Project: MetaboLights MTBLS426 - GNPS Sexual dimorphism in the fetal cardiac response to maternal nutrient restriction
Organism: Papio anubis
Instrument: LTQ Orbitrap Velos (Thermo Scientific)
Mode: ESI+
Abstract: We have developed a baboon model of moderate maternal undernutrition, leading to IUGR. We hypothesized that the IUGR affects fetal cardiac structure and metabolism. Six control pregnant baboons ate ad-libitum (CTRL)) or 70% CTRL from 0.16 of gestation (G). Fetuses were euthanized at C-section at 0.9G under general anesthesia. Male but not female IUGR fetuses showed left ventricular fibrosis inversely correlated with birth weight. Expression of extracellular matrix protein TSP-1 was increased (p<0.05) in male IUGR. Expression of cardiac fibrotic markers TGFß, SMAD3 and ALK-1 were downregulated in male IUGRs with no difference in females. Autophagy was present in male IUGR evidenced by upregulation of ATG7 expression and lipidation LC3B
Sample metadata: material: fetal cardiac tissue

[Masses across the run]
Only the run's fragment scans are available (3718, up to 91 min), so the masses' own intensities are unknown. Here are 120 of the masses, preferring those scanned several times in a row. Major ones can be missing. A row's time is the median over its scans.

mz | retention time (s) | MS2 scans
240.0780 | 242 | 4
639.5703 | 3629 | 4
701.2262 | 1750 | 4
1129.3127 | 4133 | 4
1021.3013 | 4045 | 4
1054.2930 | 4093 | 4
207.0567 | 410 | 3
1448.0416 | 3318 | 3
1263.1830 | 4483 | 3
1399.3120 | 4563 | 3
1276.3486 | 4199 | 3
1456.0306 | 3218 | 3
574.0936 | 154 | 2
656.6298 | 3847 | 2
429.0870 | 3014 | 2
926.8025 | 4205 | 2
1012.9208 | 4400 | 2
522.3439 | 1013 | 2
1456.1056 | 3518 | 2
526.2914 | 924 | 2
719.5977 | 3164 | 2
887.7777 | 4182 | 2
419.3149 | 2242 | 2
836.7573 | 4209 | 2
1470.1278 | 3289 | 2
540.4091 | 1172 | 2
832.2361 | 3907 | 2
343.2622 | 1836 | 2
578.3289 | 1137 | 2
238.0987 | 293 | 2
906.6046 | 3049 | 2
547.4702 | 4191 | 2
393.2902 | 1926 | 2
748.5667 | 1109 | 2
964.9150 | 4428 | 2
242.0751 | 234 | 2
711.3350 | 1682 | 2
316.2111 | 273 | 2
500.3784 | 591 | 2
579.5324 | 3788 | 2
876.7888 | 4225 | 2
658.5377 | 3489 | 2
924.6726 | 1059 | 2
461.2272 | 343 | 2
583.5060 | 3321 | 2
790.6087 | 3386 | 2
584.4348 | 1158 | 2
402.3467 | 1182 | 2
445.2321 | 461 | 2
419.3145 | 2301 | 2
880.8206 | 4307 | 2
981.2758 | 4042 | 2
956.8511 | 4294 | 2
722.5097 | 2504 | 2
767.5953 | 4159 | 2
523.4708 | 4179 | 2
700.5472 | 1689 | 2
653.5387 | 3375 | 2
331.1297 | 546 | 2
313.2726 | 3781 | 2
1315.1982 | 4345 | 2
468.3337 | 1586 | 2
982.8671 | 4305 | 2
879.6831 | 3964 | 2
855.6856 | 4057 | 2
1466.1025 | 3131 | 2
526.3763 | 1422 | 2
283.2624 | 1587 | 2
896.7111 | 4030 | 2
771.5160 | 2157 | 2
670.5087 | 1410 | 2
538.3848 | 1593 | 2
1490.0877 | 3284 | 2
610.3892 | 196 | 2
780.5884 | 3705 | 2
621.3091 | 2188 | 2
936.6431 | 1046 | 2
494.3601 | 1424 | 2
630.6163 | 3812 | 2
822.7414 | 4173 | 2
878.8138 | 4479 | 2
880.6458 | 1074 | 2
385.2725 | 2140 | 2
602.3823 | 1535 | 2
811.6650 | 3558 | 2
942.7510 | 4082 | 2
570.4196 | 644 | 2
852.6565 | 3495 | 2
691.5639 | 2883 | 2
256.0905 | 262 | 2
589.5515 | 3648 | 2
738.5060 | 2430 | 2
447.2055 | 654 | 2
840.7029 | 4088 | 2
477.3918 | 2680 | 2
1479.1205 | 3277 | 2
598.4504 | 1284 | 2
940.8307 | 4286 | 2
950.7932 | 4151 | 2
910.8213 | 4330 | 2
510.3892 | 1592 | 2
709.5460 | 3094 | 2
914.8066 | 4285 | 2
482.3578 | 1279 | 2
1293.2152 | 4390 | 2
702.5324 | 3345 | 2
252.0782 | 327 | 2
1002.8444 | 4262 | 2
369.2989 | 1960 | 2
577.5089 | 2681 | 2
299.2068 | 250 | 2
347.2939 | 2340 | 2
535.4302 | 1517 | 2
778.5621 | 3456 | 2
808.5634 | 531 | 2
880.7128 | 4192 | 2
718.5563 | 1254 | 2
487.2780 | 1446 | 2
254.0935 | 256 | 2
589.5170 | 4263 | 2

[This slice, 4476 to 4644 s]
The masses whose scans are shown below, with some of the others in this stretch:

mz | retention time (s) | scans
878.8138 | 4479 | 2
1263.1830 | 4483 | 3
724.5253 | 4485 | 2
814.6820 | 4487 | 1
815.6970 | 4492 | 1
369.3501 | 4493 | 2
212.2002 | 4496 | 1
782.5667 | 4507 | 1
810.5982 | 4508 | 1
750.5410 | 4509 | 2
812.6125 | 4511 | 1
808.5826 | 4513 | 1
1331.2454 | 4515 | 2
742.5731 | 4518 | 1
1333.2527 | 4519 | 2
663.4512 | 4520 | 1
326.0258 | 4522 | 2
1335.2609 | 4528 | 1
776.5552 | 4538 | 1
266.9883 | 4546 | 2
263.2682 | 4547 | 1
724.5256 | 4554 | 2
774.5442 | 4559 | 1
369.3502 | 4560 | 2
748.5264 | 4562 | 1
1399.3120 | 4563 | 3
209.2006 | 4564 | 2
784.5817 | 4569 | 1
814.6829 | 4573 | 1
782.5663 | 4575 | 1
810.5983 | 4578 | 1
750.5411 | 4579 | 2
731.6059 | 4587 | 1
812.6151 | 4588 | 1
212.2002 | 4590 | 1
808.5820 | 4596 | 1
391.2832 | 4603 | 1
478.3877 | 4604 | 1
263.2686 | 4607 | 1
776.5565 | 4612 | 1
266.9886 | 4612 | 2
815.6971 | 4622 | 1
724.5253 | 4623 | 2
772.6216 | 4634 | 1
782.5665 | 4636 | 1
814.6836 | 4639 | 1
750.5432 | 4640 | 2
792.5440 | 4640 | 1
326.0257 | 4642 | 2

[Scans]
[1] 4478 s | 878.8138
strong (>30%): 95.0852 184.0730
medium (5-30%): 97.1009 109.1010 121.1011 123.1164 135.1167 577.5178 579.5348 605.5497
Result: [M+NH4]+ of TG 52:1, C55H104O6 (rule-based lipid annotation).
Fragment ions:
  605.5497 = C39H73O4+
  579.5348 = C37H71O4+
  577.5178 = C37H69O4+
  135.1167 = C10H15+
  123.1164 = C9H15+
  121.1011 = C9H13+
  109.1010 = C8H13+
  97.1009 = C7H13+
  95.0852 = C7H11+

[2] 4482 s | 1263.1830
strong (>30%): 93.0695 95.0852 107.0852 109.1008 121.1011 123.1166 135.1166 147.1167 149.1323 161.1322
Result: By mass alone: 161.1322 C12H17+, 149.1323 C11H17+, 147.1167 C11H15+, 135.1166 C10H15+, 123.1166 C9H15+, 121.1011 C9H13+, 109.1008 C8H13+, 107.0852 C8H11+, 95.0852 C7H11+, 93.0695 C7H9+.

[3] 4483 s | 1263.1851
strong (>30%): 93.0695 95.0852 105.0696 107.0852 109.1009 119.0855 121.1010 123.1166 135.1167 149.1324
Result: By mass alone: 149.1324 C11H17+, 135.1167 C10H15+, 123.1166 C9H15+, 121.1010 C9H13+, 119.0855 C9H11+, 109.1009 C8H13+, 107.0852 C8H11+, 105.0696 C8H9+, 95.0852 C7H11+, 93.0695 C7H9+.

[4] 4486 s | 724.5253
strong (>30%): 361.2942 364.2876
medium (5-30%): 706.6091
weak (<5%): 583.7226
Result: The ion is C41H75NO7P+. Class: Glycerophospholipids. A better scan would help confirm this.

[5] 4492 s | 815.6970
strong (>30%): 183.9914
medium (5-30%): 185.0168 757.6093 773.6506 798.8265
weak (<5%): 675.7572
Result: A weak lead: SM 42:1;O2, C47H95N2O6P, [M+H]+.
Fragment ions:
  773.6506 = C44H90N2O6P+
  183.9914 = C7H5O4P+•

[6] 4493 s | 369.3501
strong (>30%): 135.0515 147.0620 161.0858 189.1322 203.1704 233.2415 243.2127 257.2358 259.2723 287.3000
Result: The ion is C27H45+. A better scan would help confirm this. Some main peaks are unassigned, so the spectrum may be mixed.

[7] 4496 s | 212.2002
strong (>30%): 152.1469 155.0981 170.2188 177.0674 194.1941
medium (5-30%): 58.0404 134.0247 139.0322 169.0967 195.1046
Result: Ion formula probably C13H26NO+. Some main peaks are unassigned, so the spectrum may be mixed.

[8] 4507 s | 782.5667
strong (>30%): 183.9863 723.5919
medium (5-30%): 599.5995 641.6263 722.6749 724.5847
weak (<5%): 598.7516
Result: Ion formula probably C44H81NO8P+. Some main peaks are unassigned, so the spectrum may be mixed.

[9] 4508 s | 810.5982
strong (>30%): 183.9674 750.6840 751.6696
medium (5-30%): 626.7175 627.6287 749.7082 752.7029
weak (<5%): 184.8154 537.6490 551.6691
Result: Ion formula probably C46H85NO8P+. Some main peaks are unassigned, so the spectrum may be mixed.

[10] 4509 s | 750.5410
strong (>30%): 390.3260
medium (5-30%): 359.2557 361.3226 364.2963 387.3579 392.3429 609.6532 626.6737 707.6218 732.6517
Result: The ion is C43H77NO7P+. A better scan would help confirm this.
Fragment ions:
  364.2963 = C19H43NO3P+
  359.2557 = C23H35O3+

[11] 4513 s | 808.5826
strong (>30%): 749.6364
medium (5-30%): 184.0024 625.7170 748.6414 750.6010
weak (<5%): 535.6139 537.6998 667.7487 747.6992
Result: Ion formula probably C46H83NO8P+. Some main peaks are unassigned, so the spectrum may be mixed.

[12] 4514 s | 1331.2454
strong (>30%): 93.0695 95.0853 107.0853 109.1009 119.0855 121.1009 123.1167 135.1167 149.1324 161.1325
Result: By mass alone: 161.1325 C12H17+, 149.1324 C11H17+, 135.1167 C10H15+, 123.1167 C9H15+, 121.1009 C9H13+, 119.0855 C9H11+, 109.1009 C8H13+, 107.0853 C8H11+, 95.0853 C7H11+, 93.0695 C7H9+.

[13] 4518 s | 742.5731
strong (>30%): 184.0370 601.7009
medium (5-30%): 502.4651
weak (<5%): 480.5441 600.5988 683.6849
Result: Likely formula C42H80NO7P ([M+H]+, ion C42H81NO7P+).
Fragment ions:
  184.0370 = C4H11NO5P+

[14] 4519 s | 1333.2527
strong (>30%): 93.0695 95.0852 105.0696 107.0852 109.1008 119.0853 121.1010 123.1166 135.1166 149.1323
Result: By mass alone: 149.1323 C11H17+, 135.1166 C10H15+, 123.1166 C9H15+, 121.1010 C9H13+, 119.0853 C9H11+, 109.1008 C8H13+, 107.0852 C8H11+, 105.0696 C8H9+, 95.0852 C7H11+, 93.0695 C7H9+.

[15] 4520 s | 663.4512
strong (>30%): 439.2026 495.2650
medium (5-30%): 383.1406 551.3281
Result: Likely Tris(2,4-di-tert-butylphenyl)phosphate, CC(C)(C)c1ccc(OP(=O)(Oc2ccc(C(C)(C)C)cc2C(C)(C)C)Oc2ccc(C(C)(C)C)cc2C(C)(C)C)c(C(C)(C)C)c1 or a close isomer (C42H63O4P, [M+H]+).
Possible structures for C42H63O4P [M+H]+ (probability):
  Tris(2,4-di-tert-butylphenyl)phosphate, CC(C)(C)c1ccc(OP(=O)(Oc2ccc(C(C)(C)C)cc2C(C)(C)C)Oc2ccc(C(C)(C)C)cc2C(C)(C)C)c(C(C)(C)C)c1 0.43
  tris(3,5-ditert-butylphenyl) phosphate, CC(C)(C)c1cc(OP(=O)(Oc2cc(C(C)(C)C)cc(C(C)(C)C)c2)Oc2cc(C(C)(C)C)cc(C(C)(C)C)c2)cc(C(C)(C)C)c1 0.03
  other 0.54
Fragment ions:
  551.3281 = C34H48O4P+
  495.2650 = C30H40O4P+
  439.2026 = C26H32O4P+
  383.1406 = C22H24O4P+

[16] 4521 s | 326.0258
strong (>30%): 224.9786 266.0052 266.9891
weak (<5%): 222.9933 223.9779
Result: Tentative formulas, best first: C12H12N3O4S2+, score 0.73. If right, neutral C12H11N3O4S2, [M+H]+. Assuming C12H12N3O4S2+: assigned ions: 266.9891 C10H7N2O3S2+, 266.0052 C10H8N3O2S2+, 224.9786 C8H5N2O2S2+, 223.9779 C4H6N3O4S2+. Precursor loses C2H4O2 to 266.0052.

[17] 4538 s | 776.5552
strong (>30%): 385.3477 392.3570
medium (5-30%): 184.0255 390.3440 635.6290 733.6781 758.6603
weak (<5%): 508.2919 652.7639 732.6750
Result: Ion formula probably C45H79NO7P+. A better scan would help confirm this.
Fragment ions:
  385.3477 = C27H45O+

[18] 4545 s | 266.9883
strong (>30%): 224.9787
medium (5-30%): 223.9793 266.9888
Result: Reads as inorganic or metal-containing ion.

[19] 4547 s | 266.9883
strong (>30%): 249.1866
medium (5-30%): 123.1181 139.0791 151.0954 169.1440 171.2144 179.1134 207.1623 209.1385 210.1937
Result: Reads as inorganic or metal-containing ion. A better scan would help confirm this.

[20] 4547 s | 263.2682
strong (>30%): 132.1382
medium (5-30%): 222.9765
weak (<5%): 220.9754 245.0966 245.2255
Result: Ion formula probably C14H35N2O2+.
Fragment ions:
  132.1382 = C7H18NO+

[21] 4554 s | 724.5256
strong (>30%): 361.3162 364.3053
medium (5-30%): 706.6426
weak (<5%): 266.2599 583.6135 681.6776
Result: The ion is C41H75NO7P+. A better scan would help confirm this.

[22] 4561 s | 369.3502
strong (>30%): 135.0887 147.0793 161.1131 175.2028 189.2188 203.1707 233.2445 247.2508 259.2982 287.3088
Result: The ion is C27H45+. A better scan would help confirm this. Some main peaks are unassigned, so the spectrum may be mixed.

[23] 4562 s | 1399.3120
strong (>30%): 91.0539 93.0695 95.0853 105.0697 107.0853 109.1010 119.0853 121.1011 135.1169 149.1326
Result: By mass alone: 149.1326 C11H17+, 135.1169 C10H15+, 121.1011 C9H13+, 119.0853 C9H11+, 109.1010 C8H13+, 107.0853 C8H11+, 105.0697 C8H9+, 95.0853 C7H11+, 93.0695 C7H9+, 91.0539 C7H7+.

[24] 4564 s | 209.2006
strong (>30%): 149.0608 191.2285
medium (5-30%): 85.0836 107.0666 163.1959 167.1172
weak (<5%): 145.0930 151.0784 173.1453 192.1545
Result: The ion is C13H25N2+. A better scan would help confirm this. Some main peaks are unassigned, so the spectrum may be mixed.

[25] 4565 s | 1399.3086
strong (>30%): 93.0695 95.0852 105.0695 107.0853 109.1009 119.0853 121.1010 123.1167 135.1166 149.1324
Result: By mass alone: 149.1324 C11H17+, 135.1166 C10H15+, 123.1167 C9H15+, 121.1010 C9H13+, 119.0853 C9H11+, 109.1009 C8H13+, 107.0853 C8H11+, 105.0695 C8H9+, 95.0852 C7H11+, 93.0695 C7H9+.

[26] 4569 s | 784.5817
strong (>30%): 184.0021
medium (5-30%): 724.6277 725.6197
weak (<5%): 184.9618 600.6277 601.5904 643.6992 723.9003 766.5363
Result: A weak lead: PC 36:3, C44H82NO8P, [M+H]+. A better scan would help confirm this.

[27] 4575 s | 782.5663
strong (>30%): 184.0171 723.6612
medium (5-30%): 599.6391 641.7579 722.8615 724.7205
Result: Ion formula probably C44H81NO8P+. Some main peaks are unassigned, so the spectrum may be mixed.

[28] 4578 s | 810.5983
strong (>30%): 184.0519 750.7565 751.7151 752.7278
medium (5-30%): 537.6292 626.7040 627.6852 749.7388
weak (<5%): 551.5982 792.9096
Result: The ion is C46H85NO8P+. Some main peaks are unassigned, so the spectrum may be mixed.

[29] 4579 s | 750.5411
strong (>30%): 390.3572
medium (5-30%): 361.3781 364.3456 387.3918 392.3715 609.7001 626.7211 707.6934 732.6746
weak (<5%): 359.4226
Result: The ion is C43H77NO7P+. A better scan would help confirm this. Some main peaks are unassigned, so the spectrum may be mixed.

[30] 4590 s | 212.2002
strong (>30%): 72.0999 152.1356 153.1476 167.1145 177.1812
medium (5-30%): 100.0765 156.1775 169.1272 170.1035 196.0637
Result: Ion formula probably C13H26NO+. Some main peaks are unassigned, so the spectrum may be mixed.

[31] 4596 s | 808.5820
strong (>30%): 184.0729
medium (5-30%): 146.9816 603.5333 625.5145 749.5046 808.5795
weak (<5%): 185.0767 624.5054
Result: A weak lead: PC 38:5, C46H82NO8P, [M+H]+.
Fragment ions:
  808.5795 = C46H83NO8P+ (precursor)
  625.5145 = C34H74O7P+
  603.5333 = C39H71O4+
  184.0729 = C5H15NO4P+

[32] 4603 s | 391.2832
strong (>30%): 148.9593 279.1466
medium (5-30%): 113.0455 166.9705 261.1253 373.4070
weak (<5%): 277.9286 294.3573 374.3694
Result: Ion formula probably C24H39O4+. A better scan would help confirm this. Some main peaks are unassigned, so the spectrum may be mixed.

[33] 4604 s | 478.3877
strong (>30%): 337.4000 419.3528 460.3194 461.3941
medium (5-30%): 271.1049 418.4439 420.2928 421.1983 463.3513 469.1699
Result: Ion formula probably C29H52NO4+. Some main peaks are unassigned, so the spectrum may be mixed.

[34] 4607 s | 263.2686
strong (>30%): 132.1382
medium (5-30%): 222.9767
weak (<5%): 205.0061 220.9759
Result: Ion formula probably C14H35N2O2+.
Fragment ions:
  132.1382 = C7H18NO+

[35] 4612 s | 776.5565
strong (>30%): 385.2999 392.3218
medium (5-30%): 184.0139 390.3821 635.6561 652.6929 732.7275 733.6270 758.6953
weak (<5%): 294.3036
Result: Ion formula probably C45H79NO7P+.

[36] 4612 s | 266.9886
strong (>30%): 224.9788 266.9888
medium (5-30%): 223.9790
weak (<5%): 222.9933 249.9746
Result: Reads as inorganic or metal-containing ion.

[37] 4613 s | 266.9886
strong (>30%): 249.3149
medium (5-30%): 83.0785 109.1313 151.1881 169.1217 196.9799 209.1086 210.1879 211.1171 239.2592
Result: Reads as inorganic or metal-containing ion. A better scan would help confirm this.

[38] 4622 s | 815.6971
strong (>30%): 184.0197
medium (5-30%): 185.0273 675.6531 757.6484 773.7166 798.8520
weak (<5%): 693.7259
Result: Ion formula probably C47H96N2O6P+.

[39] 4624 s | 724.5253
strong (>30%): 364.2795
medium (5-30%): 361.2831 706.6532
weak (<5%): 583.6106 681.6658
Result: The ion is C41H75NO7P+. A better scan would help confirm this.

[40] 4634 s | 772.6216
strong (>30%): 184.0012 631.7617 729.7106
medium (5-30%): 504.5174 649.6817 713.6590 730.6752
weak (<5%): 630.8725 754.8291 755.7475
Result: Ion formula probably C44H87NO7P+. A better scan would help confirm this.

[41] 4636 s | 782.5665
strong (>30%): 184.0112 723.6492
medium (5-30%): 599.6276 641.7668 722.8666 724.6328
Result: Ion formula probably C44H81NO8P+. Some main peaks are unassigned, so the spectrum may be mixed.

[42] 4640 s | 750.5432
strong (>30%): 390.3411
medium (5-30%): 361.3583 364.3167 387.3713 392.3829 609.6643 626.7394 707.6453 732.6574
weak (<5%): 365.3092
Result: The ion is C43H77NO7P+. Class: Glycerophospholipids. A better scan would help confirm this.

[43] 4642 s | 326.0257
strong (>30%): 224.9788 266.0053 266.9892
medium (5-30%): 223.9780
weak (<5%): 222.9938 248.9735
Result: Tentative formulas, best first: C12H12N3O4S2+, score 0.77. If right, neutral C12H11N3O4S2, [M+H]+. Assuming C12H12N3O4S2+: peaks explained: 266.9892 C10H7N2O3S2+, 266.0053 C10H8N3O2S2+, 224.9788 C8H5N2O2S2+, 223.9780 C4H6N3O4S2+. Precursor loses C2H4O2 to 266.0053.

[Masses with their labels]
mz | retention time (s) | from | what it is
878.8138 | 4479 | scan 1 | TG 52:1, C55H104O6 [M+NH4]+
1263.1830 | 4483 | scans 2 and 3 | no label
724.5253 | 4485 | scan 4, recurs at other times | probably C41H75NO7P+ (perhaps background, or a peak's tail)
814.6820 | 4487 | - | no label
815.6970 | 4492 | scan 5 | tentatively SM 42:1;O2, C47H95N2O6P [M+H]+
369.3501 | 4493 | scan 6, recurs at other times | probably C27H45+ (the spectrum may be mixed) (perhaps background, or a peak's tail)
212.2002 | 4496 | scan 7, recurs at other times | tentatively C13H26NO+ (the spectrum may be mixed) (perhaps background, or a peak's tail)
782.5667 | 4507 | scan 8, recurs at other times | tentatively C44H81NO8P+ (the spectrum may be mixed) (perhaps background, or a peak's tail)
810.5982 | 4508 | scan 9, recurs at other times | tentatively C46H85NO8P+ (the spectrum may be mixed) (perhaps background, or a peak's tail)
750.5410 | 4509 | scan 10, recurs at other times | probably C43H77NO7P+ (perhaps background, or a peak's tail)
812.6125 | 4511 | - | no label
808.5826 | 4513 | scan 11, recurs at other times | tentatively C46H83NO8P+ (the spectrum may be mixed) (perhaps background, or a peak's tail)
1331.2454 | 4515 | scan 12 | no label
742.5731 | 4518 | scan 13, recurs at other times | probably C42H80NO7P [M+H]+ (perhaps background, or a peak's tail)
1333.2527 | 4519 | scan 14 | no label
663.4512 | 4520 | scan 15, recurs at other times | likely Tris(2,4-di-tert-butylphenyl)phosphate or an isomer, C42H63O4P [M+H]+, usually a lab contaminant (perhaps background, or a peak's tail)
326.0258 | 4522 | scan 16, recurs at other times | no label (perhaps background, or a peak's tail)
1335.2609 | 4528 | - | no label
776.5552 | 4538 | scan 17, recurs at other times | tentatively C45H79NO7P+ (perhaps background, or a peak's tail)
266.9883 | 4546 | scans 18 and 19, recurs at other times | probably an inorganic or metal-containing ion (perhaps background, or a peak's tail)
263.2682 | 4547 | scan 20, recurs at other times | tentatively C14H35N2O2+ (perhaps background, or a peak's tail)
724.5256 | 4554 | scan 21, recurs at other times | probably C41H75NO7P+ (perhaps background, or a peak's tail)
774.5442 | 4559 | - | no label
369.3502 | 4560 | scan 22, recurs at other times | probably C27H45+ (the spectrum may be mixed) (perhaps background, or a peak's tail)
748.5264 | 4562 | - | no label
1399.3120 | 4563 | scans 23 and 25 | no label
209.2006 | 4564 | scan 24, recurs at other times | probably C13H25N2+ (the spectrum may be mixed) (perhaps background, or a peak's tail)
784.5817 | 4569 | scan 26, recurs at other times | tentatively PC 36:3, C44H82NO8P [M+H]+ (perhaps background, or a peak's tail)
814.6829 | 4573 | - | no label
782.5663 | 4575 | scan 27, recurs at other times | tentatively C44H81NO8P+ (the spectrum may be mixed) (perhaps background, or a peak's tail)
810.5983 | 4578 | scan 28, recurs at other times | probably C46H85NO8P+ (the spectrum may be mixed) (perhaps background, or a peak's tail)
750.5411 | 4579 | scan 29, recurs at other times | probably C43H77NO7P+ (the spectrum may be mixed) (perhaps background, or a peak's tail)
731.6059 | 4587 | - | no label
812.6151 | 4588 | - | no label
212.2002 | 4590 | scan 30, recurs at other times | tentatively C13H26NO+ (the spectrum may be mixed) (perhaps background, or a peak's tail)
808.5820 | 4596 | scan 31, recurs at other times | tentatively PC 38:5, C46H82NO8P [M+H]+ (perhaps background, or a peak's tail)
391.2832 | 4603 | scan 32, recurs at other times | tentatively C24H39O4+ (the spectrum may be mixed) (perhaps background, or a peak's tail)
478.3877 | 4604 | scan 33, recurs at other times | tentatively C29H52NO4+ (the spectrum may be mixed) (perhaps background, or a peak's tail)
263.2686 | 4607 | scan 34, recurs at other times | tentatively C14H35N2O2+ (perhaps background, or a peak's tail)
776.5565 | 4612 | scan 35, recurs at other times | tentatively C45H79NO7P+ (perhaps background, or a peak's tail)
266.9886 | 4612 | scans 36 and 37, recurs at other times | probably an inorganic or metal-containing ion (perhaps background, or a peak's tail)
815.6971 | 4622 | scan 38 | tentatively C47H96N2O6P+
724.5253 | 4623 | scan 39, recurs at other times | probably C41H75NO7P+ (perhaps background, or a peak's tail)
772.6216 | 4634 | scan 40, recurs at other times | tentatively C44H87NO7P+ (perhaps background, or a peak's tail)
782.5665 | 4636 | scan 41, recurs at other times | tentatively C44H81NO8P+ (the spectrum may be mixed) (perhaps background, or a peak's tail)
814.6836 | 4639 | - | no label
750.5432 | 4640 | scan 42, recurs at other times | probably C43H77NO7P+ (perhaps background, or a peak's tail)
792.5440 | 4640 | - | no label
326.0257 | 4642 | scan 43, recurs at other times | no label (perhaps background, or a peak's tail)